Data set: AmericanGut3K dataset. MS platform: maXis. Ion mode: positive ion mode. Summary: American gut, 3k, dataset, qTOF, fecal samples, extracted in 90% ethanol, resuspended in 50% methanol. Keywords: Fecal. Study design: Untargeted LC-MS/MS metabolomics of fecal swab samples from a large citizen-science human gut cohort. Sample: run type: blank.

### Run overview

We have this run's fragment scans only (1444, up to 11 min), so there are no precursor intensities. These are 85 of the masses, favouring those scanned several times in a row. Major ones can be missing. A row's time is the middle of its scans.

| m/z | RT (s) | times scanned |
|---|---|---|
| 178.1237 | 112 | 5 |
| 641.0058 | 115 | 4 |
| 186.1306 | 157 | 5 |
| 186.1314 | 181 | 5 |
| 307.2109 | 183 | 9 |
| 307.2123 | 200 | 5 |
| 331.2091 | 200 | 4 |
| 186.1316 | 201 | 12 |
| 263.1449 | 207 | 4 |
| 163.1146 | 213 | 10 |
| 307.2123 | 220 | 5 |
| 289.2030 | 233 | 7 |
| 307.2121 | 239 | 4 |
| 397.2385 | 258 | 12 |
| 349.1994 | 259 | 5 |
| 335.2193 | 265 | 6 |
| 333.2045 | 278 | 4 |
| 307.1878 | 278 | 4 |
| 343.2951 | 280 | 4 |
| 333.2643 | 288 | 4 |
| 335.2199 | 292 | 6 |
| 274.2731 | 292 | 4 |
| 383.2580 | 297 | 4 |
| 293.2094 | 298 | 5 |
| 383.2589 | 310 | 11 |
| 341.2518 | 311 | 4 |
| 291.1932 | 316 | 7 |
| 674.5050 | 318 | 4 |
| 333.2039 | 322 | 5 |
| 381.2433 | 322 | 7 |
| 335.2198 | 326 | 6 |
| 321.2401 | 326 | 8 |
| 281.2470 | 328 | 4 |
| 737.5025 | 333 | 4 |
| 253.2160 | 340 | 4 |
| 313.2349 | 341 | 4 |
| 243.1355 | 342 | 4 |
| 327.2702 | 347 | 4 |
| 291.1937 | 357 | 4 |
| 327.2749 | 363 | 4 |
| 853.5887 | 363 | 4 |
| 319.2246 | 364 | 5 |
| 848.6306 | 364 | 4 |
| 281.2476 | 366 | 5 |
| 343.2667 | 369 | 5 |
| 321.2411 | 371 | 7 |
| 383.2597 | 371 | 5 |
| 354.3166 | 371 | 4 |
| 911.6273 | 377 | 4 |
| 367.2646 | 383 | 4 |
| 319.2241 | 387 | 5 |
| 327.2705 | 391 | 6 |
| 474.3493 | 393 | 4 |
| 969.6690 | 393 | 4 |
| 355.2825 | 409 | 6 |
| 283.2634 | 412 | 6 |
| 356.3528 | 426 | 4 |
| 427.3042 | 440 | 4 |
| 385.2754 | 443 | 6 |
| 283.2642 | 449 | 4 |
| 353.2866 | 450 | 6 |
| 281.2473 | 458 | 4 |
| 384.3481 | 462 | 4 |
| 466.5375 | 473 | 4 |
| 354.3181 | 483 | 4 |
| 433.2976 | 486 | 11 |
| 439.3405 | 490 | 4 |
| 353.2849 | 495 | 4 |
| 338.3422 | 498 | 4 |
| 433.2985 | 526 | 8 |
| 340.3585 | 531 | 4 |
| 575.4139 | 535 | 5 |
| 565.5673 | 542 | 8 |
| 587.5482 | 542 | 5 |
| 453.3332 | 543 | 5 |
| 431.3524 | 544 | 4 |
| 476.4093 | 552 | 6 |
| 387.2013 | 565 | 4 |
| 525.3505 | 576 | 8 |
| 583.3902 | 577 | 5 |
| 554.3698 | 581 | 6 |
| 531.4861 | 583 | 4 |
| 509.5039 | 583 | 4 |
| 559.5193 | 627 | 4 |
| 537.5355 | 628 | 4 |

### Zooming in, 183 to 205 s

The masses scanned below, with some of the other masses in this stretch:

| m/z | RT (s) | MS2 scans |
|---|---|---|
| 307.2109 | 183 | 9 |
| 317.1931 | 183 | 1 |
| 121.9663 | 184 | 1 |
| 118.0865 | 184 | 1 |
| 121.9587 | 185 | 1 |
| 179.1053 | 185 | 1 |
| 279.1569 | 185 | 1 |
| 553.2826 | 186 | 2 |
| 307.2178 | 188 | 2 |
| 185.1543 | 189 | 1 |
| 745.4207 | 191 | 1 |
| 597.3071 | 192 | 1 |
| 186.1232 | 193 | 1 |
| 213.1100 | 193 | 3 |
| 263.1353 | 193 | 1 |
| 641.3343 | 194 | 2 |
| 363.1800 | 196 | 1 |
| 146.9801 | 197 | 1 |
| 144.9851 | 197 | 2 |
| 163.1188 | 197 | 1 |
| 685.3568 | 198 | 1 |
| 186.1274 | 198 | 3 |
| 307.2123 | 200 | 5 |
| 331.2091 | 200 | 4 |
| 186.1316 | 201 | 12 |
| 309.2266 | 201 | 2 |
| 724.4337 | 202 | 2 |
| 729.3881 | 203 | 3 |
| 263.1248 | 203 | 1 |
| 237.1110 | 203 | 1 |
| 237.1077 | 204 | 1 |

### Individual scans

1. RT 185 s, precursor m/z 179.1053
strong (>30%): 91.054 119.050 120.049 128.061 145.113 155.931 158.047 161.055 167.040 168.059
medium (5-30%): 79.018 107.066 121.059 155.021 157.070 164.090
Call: By mass alone: 91.054 C7H7+, 79.018 C5H3O+. Possible markers: 91.054 (benzyl or tropylium). No formula scored well. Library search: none.

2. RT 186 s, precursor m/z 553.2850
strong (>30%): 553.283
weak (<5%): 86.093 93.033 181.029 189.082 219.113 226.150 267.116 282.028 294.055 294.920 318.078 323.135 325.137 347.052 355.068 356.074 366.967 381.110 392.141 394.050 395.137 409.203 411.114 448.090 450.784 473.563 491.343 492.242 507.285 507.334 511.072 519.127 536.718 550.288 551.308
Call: Best ion formula, uncertain: C23H46NaO13+. Another ion of the same compound would help confirm this.

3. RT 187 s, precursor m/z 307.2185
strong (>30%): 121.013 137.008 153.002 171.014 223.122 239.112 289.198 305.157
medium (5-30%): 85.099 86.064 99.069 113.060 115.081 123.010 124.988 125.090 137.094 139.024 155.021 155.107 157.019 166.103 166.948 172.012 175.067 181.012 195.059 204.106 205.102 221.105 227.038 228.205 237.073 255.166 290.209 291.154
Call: No formula scored well. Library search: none.

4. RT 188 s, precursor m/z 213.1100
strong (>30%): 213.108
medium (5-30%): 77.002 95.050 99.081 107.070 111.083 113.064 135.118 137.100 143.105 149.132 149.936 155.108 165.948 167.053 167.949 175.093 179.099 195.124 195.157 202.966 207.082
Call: By mass alone: 107.070 C4H11O3+, 99.081 C6H11O+. No formula scored well. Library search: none.

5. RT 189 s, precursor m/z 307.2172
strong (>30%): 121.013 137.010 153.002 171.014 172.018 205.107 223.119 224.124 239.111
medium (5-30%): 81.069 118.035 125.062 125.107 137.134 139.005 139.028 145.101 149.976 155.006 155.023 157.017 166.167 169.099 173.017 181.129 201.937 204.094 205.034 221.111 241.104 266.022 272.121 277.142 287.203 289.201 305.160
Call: By mass alone: 145.101 C11H13+, 125.107 C7H13N2+, 81.069 C6H9+. No formula scored well. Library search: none.

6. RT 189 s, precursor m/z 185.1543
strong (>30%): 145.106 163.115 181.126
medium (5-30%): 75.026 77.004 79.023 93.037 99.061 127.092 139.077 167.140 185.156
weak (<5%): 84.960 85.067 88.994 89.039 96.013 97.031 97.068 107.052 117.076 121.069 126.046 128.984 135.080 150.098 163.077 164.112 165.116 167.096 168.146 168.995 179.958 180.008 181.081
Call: C11H21O2+; most likely C11H20O2 as [M+H]+. No structure assigned. Much of the strong signal is not assigned to this ion.

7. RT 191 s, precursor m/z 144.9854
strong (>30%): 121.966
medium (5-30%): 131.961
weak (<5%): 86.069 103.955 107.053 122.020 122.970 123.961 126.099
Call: Best ion formula, uncertain: C5H2N2NaS+. Much of the strong signal is not assigned to this ion.

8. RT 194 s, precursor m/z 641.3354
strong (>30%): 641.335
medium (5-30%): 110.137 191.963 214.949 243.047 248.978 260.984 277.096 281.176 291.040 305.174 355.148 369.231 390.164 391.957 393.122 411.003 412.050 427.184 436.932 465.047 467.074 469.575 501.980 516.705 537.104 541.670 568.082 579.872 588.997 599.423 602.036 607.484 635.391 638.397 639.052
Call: Best ion formula, uncertain: C27H54NaO15+. Another ion of the same compound would help confirm this.

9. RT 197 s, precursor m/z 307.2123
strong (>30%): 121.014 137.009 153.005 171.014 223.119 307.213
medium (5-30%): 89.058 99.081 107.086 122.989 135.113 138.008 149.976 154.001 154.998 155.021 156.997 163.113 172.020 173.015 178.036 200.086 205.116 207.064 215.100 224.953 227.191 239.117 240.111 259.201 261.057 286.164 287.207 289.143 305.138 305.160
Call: By mass alone: 107.086 C8H11+. No formula scored well. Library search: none.

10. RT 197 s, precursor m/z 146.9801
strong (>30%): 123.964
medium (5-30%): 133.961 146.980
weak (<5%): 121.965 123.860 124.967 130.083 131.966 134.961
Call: Reads as inorganic or metal-containing ion.

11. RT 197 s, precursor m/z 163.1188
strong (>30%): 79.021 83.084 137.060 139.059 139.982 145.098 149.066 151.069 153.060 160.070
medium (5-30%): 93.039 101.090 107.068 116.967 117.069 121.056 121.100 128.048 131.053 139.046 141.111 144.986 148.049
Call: By mass alone: 83.084 C6H11+. No formula scored well. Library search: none.

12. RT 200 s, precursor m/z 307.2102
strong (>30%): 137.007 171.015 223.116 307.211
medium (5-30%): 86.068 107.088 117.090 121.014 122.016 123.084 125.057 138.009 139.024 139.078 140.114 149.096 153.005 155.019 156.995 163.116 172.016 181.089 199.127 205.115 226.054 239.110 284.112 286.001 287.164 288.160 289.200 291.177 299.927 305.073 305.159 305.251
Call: Neutral losses: H2O to 289.200. By mass alone: 149.096 C10H13O+. No formula scored well. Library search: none.

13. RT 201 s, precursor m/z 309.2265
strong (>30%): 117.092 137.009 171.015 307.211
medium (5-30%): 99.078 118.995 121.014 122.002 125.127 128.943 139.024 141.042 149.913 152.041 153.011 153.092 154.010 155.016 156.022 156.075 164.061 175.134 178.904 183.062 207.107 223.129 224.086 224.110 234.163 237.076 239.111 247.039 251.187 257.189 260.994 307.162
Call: Best ion formula, uncertain: C15H33O6+. This spectrum alone may not be enough to confirm it.

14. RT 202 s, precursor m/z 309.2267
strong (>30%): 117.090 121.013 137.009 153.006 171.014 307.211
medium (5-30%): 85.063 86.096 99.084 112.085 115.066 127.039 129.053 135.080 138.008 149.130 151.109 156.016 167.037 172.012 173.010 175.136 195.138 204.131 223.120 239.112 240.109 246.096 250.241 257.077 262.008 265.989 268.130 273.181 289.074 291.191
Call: Best ion formula, uncertain: C15H33O6+. This spectrum alone may not be enough to confirm it.

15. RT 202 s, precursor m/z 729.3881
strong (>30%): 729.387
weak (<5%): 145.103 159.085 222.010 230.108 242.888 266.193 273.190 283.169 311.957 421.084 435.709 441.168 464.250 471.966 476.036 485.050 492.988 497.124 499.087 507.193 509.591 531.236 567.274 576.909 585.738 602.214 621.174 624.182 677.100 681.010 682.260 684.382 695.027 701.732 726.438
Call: Best ion formula, uncertain: C31H62NaO17+. Another ion of the same compound would help confirm this.

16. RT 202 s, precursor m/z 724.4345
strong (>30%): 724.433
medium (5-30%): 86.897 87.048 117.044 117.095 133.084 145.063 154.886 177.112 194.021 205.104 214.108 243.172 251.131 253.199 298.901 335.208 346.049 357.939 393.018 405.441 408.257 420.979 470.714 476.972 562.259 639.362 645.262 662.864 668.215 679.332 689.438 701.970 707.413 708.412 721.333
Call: Best ion formula, uncertain: C31H66NO17+. This scan alone may not settle the call.

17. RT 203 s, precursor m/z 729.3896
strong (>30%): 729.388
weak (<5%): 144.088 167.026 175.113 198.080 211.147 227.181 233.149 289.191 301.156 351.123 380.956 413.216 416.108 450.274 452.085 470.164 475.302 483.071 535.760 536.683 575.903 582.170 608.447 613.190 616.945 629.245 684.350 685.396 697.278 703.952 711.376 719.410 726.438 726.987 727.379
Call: Best ion formula, uncertain: C31H62NaO17+. Another ion of the same compound would help confirm this.

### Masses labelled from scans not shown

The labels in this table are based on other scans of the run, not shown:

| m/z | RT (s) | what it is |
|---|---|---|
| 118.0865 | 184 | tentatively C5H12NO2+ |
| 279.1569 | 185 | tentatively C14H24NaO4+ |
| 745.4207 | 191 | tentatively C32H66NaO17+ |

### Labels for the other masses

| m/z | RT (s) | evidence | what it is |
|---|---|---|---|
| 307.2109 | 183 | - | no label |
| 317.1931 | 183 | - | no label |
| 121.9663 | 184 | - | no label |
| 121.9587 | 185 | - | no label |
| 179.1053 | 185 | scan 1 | no label |
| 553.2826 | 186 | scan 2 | tentatively C23H46NaO13+, in a PEG-type series, so probably a contaminant |
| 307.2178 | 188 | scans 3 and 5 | no label |
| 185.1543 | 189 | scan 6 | probably C11H20O2 [M+H]+ (the spectrum may be mixed) |
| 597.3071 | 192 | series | likely a PEG-type polymer or detergent, in a series 44.026 Da apart in neutral mass |
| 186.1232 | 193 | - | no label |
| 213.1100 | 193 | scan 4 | no label |
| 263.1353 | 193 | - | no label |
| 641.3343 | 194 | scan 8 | tentatively C27H54NaO15+, in a PEG-type series, so probably a contaminant |
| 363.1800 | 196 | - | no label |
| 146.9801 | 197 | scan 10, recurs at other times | probably an inorganic or metal-containing ion (perhaps background, or a peak's tail) |
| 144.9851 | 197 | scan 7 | tentatively C5H2N2NaS+ (the spectrum may be mixed) |
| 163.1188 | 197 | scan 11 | no label |
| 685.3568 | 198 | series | likely a PEG-type polymer or detergent, in a series 44.026 Da apart in neutral mass |
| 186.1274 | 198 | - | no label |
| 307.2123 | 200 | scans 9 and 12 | no label |
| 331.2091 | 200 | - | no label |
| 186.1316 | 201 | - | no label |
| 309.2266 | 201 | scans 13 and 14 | tentatively C15H33O6+ |
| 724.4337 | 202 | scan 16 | tentatively C31H66NO17+ |
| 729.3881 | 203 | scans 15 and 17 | tentatively C31H62NaO17+, in a PEG-type series, so probably a contaminant |
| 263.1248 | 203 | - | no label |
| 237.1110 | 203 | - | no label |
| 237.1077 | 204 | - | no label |